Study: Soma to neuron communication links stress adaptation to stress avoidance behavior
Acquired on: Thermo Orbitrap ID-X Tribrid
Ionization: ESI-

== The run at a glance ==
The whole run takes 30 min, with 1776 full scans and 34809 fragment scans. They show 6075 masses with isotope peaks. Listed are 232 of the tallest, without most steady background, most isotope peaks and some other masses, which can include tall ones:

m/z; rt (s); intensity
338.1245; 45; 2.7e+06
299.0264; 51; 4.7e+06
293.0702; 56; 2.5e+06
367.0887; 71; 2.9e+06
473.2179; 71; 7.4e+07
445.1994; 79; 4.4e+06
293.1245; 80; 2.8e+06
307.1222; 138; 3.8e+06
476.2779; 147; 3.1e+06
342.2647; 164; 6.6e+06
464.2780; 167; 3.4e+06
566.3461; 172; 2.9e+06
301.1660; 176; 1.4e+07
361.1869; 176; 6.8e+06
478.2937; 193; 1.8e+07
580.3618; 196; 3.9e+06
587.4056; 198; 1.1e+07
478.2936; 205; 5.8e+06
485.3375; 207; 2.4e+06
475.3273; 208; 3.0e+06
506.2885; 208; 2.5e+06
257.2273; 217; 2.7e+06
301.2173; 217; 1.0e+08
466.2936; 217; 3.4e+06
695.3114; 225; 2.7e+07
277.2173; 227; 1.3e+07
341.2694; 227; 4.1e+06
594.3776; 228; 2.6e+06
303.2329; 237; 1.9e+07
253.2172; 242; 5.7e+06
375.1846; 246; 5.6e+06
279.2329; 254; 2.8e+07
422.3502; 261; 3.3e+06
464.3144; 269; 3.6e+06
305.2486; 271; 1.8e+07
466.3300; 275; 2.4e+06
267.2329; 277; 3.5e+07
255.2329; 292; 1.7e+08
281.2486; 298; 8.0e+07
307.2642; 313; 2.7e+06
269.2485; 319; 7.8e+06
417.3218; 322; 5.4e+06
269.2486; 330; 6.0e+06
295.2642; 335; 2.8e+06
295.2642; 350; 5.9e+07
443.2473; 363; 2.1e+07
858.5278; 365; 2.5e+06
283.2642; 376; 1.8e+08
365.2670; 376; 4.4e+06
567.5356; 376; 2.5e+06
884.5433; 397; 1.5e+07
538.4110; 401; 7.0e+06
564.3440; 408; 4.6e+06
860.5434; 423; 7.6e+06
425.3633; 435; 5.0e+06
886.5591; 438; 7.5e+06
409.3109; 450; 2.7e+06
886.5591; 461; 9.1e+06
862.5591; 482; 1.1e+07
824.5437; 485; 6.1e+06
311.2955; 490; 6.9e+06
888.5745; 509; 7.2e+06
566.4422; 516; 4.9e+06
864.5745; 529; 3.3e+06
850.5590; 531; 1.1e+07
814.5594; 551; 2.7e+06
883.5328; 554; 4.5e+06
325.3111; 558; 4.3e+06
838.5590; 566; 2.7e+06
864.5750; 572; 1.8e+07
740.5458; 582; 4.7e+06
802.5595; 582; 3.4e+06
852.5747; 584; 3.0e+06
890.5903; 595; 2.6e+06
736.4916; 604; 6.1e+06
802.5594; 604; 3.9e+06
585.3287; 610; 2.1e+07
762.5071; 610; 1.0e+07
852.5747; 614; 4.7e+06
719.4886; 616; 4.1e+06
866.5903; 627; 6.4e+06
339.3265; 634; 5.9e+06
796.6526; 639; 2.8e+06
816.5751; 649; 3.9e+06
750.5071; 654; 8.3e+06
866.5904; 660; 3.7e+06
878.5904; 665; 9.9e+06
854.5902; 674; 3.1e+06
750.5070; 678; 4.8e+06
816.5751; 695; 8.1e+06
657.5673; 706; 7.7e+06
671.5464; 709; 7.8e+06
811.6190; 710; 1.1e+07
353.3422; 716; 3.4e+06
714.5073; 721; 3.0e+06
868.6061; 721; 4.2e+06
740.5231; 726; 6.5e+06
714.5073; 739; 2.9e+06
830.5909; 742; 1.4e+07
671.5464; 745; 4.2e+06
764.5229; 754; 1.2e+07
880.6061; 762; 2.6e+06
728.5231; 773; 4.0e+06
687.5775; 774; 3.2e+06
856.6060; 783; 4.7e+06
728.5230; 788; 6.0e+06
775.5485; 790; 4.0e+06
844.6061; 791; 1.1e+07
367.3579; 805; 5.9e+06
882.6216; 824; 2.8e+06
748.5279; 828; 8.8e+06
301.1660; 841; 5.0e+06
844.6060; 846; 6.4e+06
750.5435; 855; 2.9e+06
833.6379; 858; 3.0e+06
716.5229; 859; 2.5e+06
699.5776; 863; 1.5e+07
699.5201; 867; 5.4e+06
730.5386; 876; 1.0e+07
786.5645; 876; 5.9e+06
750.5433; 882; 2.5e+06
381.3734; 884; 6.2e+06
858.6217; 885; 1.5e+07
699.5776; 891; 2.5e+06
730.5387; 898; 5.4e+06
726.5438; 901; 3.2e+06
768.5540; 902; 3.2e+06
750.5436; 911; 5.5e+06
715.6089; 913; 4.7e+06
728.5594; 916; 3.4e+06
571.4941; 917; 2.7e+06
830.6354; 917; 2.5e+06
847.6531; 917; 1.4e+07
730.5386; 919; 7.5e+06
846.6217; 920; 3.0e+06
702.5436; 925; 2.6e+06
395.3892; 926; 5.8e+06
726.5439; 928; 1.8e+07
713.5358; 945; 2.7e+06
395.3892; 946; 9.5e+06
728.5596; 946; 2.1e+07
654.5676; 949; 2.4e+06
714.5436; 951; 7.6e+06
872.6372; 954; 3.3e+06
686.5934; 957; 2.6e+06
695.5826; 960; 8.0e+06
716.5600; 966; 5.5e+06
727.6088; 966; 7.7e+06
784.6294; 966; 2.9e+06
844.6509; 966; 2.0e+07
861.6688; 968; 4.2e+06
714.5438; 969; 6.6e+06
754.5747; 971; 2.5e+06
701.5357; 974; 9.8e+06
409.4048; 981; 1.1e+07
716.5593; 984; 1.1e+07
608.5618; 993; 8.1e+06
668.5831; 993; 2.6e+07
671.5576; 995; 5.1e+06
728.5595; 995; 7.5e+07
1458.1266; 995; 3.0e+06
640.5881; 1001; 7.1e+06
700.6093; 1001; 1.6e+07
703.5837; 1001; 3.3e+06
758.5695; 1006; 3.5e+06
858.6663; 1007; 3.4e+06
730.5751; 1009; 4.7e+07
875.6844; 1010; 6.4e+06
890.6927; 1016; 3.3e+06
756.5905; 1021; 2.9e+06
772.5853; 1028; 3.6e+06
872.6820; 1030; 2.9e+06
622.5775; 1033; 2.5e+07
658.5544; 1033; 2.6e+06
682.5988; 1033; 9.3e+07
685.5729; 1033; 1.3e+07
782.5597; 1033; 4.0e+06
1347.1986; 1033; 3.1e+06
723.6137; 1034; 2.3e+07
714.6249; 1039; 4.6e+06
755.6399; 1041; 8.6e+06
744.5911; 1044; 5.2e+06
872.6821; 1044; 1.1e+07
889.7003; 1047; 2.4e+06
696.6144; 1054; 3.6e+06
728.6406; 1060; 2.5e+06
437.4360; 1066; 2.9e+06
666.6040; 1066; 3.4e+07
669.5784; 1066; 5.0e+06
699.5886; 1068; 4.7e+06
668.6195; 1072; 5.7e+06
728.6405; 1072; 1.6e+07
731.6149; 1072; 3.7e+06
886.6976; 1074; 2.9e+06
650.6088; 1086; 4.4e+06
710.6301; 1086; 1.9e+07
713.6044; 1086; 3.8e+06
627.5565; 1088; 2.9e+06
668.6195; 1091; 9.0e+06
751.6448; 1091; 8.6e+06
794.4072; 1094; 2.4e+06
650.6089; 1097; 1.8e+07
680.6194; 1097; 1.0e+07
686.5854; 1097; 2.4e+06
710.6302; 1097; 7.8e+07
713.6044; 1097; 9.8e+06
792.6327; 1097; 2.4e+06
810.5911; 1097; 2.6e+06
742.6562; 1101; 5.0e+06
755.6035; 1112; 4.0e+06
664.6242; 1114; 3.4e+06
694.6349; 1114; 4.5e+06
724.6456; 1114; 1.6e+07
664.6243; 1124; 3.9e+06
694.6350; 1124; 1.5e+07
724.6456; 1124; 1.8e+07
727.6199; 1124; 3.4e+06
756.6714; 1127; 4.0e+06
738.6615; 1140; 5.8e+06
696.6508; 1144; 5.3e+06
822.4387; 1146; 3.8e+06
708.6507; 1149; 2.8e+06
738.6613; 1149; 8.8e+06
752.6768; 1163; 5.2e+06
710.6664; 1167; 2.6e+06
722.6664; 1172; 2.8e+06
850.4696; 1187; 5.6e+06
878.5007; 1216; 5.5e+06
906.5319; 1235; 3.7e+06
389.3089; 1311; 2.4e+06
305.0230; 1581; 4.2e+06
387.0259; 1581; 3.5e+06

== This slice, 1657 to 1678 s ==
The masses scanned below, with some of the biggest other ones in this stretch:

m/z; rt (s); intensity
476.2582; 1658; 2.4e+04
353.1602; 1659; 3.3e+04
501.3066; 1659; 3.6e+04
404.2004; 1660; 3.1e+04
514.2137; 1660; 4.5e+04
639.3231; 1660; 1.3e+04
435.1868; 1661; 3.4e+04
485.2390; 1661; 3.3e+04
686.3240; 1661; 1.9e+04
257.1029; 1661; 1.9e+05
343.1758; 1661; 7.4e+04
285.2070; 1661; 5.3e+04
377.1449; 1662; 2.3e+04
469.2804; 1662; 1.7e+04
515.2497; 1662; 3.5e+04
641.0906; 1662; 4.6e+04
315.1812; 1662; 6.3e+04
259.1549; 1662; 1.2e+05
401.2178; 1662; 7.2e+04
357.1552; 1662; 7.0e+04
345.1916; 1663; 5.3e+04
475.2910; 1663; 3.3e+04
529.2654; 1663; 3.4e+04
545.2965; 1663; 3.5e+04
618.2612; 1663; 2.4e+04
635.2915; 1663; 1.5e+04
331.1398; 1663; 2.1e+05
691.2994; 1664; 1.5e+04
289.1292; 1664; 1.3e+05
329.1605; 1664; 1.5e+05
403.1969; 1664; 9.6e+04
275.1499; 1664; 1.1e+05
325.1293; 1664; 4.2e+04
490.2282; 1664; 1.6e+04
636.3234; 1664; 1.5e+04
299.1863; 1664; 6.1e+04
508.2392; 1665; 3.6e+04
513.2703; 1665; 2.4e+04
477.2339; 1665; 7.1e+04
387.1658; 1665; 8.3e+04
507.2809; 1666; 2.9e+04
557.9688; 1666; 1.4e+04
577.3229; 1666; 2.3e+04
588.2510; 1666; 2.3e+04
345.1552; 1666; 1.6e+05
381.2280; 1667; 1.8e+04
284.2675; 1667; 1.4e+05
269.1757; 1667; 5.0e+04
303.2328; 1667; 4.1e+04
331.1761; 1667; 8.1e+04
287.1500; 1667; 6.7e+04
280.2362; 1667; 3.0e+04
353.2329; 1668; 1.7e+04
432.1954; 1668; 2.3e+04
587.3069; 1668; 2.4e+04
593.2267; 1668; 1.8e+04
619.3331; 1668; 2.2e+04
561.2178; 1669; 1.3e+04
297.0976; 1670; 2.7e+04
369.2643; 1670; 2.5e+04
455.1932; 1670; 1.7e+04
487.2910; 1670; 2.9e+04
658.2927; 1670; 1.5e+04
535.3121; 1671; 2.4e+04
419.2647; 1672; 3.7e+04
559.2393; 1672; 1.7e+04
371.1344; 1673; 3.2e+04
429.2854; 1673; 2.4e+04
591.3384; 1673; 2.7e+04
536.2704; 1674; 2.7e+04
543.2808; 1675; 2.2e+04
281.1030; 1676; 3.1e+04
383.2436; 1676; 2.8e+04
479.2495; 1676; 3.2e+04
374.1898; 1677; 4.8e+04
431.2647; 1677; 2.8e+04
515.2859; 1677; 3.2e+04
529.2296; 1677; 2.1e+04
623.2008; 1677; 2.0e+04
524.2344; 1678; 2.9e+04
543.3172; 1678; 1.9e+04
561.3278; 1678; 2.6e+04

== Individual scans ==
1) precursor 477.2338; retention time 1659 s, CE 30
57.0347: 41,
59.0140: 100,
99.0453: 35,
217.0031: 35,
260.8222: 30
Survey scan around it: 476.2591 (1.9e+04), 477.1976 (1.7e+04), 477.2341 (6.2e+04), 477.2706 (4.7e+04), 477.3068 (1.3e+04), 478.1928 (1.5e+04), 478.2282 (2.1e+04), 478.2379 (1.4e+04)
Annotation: The ion is C22H37O11-.
Peak formulas, by exact mass:
m/z 57.0347 C3H5O-
m/z 59.0140 C2H3O2-
m/z 99.0453 C5H7O2-

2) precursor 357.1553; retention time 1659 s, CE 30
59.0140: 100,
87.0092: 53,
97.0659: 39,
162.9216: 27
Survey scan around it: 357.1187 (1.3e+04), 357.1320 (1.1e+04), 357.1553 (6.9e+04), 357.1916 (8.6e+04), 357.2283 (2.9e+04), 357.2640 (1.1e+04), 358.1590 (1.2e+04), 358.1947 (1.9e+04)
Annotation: The ion is C17H25O8-.
Peak formulas, by exact mass:
m/z 59.0140 C2H3O2-
m/z 87.0092 C3H3O3-
m/z 97.0659 C6H9O-

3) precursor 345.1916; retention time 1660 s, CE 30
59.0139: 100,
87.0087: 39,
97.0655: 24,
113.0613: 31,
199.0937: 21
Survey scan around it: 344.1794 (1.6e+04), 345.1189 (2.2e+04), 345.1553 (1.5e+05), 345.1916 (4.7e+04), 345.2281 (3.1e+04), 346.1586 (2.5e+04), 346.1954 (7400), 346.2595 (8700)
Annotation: The ion is C17H29O7-.
Peak formulas, by exact mass:
m/z 59.0139 C2H3O2-
m/z 87.0087 C3H3O3-
m/z 97.0655 C6H9O-
m/z 113.0613 C6H9O2-

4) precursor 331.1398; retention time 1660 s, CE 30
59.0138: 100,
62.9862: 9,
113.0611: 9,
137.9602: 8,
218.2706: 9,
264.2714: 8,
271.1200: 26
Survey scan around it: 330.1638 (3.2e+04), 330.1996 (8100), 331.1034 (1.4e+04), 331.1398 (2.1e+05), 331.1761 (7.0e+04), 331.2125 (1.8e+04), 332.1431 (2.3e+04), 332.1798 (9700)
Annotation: The ion is C15H23O8-.
Peak formulas, by exact mass:
m/z 59.0138 C2H3O2-
m/z 113.0611 C6H9O2-

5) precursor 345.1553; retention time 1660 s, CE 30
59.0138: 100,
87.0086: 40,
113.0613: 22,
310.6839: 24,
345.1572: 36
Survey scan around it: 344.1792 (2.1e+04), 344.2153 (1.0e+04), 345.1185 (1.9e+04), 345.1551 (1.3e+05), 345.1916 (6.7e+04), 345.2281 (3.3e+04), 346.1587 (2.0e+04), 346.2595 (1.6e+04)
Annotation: The ion is C16H25O8-.
Peak formulas, by exact mass:
m/z 59.0138 C2H3O2-
m/z 87.0086 C3H3O3-
m/z 113.0613 C6H9O2-
m/z 345.1572 C16H25O8- precursor

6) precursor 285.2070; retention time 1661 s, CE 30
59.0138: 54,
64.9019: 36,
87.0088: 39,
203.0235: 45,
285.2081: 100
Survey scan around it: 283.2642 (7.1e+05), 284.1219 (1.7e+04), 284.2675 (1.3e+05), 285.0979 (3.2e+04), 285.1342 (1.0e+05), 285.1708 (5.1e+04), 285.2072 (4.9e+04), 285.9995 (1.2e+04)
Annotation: The ion is C16H29O4-.
Peak formulas, by exact mass:
m/z 59.0138 C2H3O2-
m/z 87.0088 C3H3O3-
m/z 285.2081 C16H29O4- precursor

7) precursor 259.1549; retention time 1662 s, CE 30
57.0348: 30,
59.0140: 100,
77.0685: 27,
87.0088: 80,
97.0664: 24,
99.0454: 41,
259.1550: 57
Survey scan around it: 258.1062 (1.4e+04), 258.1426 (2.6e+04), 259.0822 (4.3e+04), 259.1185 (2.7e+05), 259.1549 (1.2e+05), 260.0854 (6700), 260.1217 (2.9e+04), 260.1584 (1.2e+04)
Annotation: The ion is C13H23O5-.
Peak formulas, by exact mass:
m/z 57.0348 C3H5O-
m/z 59.0140 C2H3O2-
m/z 87.0088 C3H3O3-
m/z 97.0664 C6H9O-
m/z 99.0454 C5H7O2-
m/z 259.1550 C13H23O5- precursor

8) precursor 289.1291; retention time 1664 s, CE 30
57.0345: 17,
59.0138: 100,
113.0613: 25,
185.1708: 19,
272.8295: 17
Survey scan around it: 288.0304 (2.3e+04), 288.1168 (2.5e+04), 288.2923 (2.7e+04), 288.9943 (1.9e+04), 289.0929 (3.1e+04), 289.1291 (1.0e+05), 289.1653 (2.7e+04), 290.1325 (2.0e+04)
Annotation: Tentative composition C13H21O7-.
Peak formulas, by exact mass:
m/z 57.0345 C3H5O-
m/z 59.0138 C2H3O2-
m/z 113.0613 C6H9O2-

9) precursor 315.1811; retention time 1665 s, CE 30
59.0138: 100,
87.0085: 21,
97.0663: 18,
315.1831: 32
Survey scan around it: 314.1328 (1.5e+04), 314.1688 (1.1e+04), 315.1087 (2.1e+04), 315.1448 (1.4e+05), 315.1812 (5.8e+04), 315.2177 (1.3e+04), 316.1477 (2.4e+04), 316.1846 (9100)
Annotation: The ion is C16H27O6-.
Peak formulas, by exact mass:
m/z 59.0138 C2H3O2-
m/z 87.0085 C3H3O3-
m/z 97.0663 C6H9O-
m/z 315.1831 C16H27O6- precursor

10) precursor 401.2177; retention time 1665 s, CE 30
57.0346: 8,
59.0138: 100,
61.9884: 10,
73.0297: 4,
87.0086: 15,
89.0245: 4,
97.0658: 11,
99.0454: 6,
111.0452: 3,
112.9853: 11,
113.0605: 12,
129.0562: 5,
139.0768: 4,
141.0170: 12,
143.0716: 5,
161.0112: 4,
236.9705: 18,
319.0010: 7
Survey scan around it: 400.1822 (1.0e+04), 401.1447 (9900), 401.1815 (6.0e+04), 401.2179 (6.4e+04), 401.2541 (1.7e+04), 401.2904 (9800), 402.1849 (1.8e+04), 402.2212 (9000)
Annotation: The ion is C20H33O8-.
Peak formulas, by exact mass:
m/z 57.0346 C3H5O-
m/z 59.0138 C2H3O2-
m/z 73.0297 C3H5O2-
m/z 87.0086 C3H3O3-
m/z 97.0658 C6H9O-
m/z 99.0454 C5H7O2-
m/z 113.0605 C6H9O2-
m/z 129.0562 C6H9O3-
m/z 139.0768 C8H11O2-
m/z 143.0716 C7H11O3-

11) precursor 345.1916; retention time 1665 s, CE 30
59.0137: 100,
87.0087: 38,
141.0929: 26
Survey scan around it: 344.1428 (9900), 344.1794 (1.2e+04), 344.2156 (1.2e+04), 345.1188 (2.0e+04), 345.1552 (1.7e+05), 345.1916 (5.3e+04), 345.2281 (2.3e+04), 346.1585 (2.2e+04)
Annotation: The ion is C17H29O7-.
Peak formulas, by exact mass:
m/z 59.0137 C2H3O2-
m/z 87.0087 C3H3O3-
m/z 141.0929 C8H13O2-

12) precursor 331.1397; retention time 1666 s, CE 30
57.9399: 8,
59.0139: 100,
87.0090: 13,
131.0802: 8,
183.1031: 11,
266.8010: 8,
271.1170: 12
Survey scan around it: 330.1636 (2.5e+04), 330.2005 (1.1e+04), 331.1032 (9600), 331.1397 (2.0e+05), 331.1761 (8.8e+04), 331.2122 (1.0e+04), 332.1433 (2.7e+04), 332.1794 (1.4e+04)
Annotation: The ion is C15H23O8-.
Peak formulas, by exact mass:
m/z 59.0139 C2H3O2-
m/z 87.0090 C3H3O3-
m/z 183.1031 C10H15O3-

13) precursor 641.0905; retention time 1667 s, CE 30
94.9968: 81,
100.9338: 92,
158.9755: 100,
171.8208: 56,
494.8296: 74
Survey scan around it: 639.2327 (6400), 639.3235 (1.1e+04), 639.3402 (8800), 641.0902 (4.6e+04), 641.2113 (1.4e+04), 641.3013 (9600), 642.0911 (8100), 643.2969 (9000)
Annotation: Likely inorganic or metal-containing ion.

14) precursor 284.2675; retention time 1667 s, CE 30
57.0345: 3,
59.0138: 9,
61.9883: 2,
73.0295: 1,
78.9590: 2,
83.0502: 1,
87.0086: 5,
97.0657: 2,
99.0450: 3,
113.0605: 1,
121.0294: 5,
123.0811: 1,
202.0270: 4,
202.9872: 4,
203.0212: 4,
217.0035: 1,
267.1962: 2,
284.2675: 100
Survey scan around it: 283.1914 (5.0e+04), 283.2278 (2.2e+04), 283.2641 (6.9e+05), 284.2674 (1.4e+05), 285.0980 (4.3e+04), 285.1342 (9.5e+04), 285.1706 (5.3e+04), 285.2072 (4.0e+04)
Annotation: No confident formula. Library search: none.

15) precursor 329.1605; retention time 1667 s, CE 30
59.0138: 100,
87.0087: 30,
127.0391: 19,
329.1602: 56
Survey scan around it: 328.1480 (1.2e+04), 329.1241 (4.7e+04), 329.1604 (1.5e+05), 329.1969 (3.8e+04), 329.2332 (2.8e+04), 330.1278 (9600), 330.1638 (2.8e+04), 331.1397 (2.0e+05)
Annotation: Tentative composition C16H25O7-.
Peak formulas, by exact mass:
m/z 59.0138 C2H3O2-
m/z 87.0087 C3H3O3-
m/z 127.0391 C6H7O3-
m/z 329.1602 C16H25O7- precursor

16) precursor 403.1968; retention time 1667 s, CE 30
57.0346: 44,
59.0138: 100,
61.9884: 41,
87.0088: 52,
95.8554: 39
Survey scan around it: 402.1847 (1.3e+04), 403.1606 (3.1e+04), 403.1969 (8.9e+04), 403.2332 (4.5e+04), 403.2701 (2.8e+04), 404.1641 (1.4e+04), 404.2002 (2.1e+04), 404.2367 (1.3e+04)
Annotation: Tentative composition C19H31O9-. The spectrum may be mixed.
Peak formulas, by exact mass:
m/z 57.0346 C3H5O-
m/z 59.0138 C2H3O2-
m/z 87.0088 C3H3O3-

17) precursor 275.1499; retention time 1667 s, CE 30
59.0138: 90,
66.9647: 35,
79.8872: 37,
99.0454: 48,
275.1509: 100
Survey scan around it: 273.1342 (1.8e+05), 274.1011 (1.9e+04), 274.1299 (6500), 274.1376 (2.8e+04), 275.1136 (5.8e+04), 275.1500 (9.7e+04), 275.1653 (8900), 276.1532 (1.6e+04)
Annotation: The ion is C13H23O6-.
Peak formulas, by exact mass:
m/z 59.0138 C2H3O2-
m/z 99.0454 C5H7O2-
m/z 275.1509 C13H23O6- precursor

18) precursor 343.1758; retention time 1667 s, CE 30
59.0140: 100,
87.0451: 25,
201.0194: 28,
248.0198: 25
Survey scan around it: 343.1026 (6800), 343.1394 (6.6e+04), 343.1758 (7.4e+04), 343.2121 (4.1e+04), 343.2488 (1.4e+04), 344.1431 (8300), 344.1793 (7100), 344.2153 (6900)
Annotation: The ion is C17H27O7-.
Peak formulas, by exact mass:
m/z 59.0140 C2H3O2-
m/z 87.0451 C4H7O2-

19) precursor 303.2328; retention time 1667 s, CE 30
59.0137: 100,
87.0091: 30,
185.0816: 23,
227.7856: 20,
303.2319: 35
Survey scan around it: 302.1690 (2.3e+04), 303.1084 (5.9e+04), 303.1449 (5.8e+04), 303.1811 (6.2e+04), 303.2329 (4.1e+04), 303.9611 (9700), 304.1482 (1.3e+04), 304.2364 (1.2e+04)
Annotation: Tentative composition C20H31O2-. A better scan would help confirm this. The spectrum may be mixed.
Peak formulas, by exact mass:
m/z 59.0137 C2H3O2-
m/z 303.2319 C20H31O2- precursor

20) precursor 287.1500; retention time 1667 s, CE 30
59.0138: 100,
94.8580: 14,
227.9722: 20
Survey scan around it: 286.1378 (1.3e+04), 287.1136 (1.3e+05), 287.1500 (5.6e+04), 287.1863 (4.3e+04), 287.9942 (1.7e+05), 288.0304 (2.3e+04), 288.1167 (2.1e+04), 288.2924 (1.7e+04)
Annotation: Tentative composition C14H23O6-. The spectrum may be mixed.
Peak formulas, by exact mass:
m/z 59.0138 C2H3O2-

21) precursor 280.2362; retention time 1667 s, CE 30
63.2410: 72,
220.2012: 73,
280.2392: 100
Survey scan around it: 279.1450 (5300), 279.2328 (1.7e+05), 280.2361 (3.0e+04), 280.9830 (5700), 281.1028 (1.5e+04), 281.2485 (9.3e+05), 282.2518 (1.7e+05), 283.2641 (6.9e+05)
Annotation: Tentative composition C18H31O2-. What was isolated is the M+1 isotope of that ion.

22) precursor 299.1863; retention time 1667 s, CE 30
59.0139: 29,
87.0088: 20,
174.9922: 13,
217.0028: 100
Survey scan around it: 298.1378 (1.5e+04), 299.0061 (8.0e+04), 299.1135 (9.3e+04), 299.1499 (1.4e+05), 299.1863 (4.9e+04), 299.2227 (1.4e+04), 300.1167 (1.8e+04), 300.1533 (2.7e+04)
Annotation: Tentative composition C16H27O5-. Another ion of the same compound would help confirm this. Much of the strong signal is not assigned to this ion. The spectrum may be mixed.

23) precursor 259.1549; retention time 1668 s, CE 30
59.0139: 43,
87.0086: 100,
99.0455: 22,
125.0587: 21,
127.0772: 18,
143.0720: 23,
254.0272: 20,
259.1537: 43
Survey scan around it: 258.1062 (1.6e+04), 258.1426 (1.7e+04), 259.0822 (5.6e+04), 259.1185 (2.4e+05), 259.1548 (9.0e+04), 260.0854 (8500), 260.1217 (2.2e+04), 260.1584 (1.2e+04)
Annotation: The ion is C13H23O5-.
Peak formulas, by exact mass:
m/z 59.0139 C2H3O2-
m/z 87.0086 C3H3O3-
m/z 99.0455 C5H7O2-
m/z 127.0772 C7H11O2-
m/z 143.0720 C7H11O3-
m/z 259.1537 C13H23O5- precursor

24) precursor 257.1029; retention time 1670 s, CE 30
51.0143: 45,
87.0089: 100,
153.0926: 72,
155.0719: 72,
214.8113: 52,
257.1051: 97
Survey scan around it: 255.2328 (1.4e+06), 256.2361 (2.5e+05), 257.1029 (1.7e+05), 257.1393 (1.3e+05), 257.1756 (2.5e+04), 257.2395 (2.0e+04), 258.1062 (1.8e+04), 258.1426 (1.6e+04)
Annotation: The ion is C12H17O6-.
Peak formulas, by exact mass:
m/z 87.0089 C3H3O3-
m/z 153.0926 C9H13O2-
m/z 155.0719 C8H11O3-
m/z 257.1051 C12H17O6- precursor

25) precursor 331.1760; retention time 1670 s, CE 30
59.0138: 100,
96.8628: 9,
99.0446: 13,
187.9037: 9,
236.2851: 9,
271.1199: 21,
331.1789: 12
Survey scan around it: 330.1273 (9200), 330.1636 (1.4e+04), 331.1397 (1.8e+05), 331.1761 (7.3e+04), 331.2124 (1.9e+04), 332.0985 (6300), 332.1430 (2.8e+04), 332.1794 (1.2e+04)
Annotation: The ion is C16H27O7-.
Peak formulas, by exact mass:
m/z 59.0138 C2H3O2-
m/z 99.0446 C5H7O2-
m/z 331.1789 C16H27O7- precursor

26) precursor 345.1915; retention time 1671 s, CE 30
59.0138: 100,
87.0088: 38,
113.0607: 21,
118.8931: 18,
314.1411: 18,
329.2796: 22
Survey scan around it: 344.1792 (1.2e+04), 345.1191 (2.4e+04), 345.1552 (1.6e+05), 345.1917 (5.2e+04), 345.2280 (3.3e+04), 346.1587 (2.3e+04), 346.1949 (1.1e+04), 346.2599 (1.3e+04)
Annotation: The ion is C17H29O7-.
Peak formulas, by exact mass:
m/z 59.0138 C2H3O2-
m/z 87.0088 C3H3O3-
m/z 113.0607 C6H9O2-

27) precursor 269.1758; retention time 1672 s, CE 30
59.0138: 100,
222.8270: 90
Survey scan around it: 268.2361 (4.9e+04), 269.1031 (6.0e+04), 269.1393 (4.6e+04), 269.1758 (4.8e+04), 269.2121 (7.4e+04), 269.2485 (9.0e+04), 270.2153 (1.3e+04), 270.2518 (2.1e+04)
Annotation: The ion is C15H25O4-. Another ion of the same compound would help confirm this.
Peak formulas, by exact mass:
m/z 59.0138 C2H3O2-

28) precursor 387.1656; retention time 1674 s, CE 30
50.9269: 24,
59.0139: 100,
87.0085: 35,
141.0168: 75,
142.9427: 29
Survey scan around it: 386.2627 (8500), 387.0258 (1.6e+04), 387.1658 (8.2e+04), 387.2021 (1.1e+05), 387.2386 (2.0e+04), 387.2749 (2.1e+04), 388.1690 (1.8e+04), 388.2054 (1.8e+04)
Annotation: The ion is C18H27O9-.
Peak formulas, by exact mass:
m/z 59.0139 C2H3O2-
m/z 87.0085 C3H3O3-

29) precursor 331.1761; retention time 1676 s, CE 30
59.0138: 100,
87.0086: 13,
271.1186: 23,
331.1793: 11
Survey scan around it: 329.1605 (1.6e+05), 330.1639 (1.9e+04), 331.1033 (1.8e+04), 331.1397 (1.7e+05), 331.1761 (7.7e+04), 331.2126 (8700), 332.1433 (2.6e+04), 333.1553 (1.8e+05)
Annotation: The ion is C16H27O7-.
Peak formulas, by exact mass:
m/z 59.0138 C2H3O2-
m/z 87.0086 C3H3O3-
m/z 271.1186 C13H19O6-
m/z 331.1793 C16H27O7- precursor

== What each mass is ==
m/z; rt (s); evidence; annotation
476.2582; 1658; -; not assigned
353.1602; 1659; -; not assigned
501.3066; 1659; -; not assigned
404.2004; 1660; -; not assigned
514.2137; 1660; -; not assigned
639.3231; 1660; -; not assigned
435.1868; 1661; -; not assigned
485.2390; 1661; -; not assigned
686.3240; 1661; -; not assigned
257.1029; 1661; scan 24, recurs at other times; C12H17O6- (perhaps background, or a peak's tail)
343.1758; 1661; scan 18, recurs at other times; C17H27O7- (perhaps background, or a peak's tail)
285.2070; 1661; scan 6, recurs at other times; C16H29O4- (perhaps background, or a peak's tail)
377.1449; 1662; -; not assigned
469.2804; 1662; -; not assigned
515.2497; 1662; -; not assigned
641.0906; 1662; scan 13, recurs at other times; probably an inorganic or metal-containing ion (perhaps background, or a peak's tail)
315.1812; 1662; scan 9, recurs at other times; C16H27O6- (perhaps background, or a peak's tail)
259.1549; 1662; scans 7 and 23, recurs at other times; C13H23O5- (perhaps background, or a peak's tail)
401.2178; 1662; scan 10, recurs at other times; C20H33O8- (perhaps background, or a peak's tail)
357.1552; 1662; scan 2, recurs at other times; C17H25O8- (perhaps background, or a peak's tail)
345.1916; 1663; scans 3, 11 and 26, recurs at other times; C17H29O7- (perhaps background, or a peak's tail)
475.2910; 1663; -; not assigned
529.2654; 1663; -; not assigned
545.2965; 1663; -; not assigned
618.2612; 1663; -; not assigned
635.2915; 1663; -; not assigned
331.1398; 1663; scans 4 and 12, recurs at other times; C15H23O8- (perhaps background, or a peak's tail)
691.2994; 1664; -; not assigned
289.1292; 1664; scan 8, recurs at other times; tentatively C13H21O7- (perhaps background, or a peak's tail)
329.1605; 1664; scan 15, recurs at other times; tentatively C16H25O7- (perhaps background, or a peak's tail)
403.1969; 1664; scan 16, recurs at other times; tentatively C19H31O9- (the spectrum may be mixed) (perhaps background, or a peak's tail)
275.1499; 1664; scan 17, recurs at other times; C13H23O6- (perhaps background, or a peak's tail)
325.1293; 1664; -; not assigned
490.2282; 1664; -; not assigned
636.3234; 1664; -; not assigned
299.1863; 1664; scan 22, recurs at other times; tentatively C16H27O5- (the spectrum may be mixed) (perhaps background, or a peak's tail)
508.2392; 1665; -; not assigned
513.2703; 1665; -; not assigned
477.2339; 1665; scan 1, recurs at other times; C22H37O11- (perhaps background, or a peak's tail)
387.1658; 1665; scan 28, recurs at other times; C18H27O9- (perhaps background, or a peak's tail)
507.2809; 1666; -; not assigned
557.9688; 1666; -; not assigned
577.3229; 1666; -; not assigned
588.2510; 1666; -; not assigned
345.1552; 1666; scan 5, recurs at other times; C16H25O8- (perhaps background, or a peak's tail)
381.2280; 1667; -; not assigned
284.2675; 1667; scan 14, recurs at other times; not assigned (perhaps background, or a peak's tail)
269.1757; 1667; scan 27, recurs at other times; probably C15H25O4- (perhaps background, or a peak's tail)
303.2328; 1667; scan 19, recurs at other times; tentatively C20H31O2- (the spectrum may be mixed) (perhaps background, or a peak's tail)
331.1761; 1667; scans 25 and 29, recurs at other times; C16H27O7- (perhaps background, or a peak's tail)
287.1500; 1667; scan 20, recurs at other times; tentatively C14H23O6- (the spectrum may be mixed) (perhaps background, or a peak's tail)
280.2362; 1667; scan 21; perhaps an isotope peak of C18H31O2-
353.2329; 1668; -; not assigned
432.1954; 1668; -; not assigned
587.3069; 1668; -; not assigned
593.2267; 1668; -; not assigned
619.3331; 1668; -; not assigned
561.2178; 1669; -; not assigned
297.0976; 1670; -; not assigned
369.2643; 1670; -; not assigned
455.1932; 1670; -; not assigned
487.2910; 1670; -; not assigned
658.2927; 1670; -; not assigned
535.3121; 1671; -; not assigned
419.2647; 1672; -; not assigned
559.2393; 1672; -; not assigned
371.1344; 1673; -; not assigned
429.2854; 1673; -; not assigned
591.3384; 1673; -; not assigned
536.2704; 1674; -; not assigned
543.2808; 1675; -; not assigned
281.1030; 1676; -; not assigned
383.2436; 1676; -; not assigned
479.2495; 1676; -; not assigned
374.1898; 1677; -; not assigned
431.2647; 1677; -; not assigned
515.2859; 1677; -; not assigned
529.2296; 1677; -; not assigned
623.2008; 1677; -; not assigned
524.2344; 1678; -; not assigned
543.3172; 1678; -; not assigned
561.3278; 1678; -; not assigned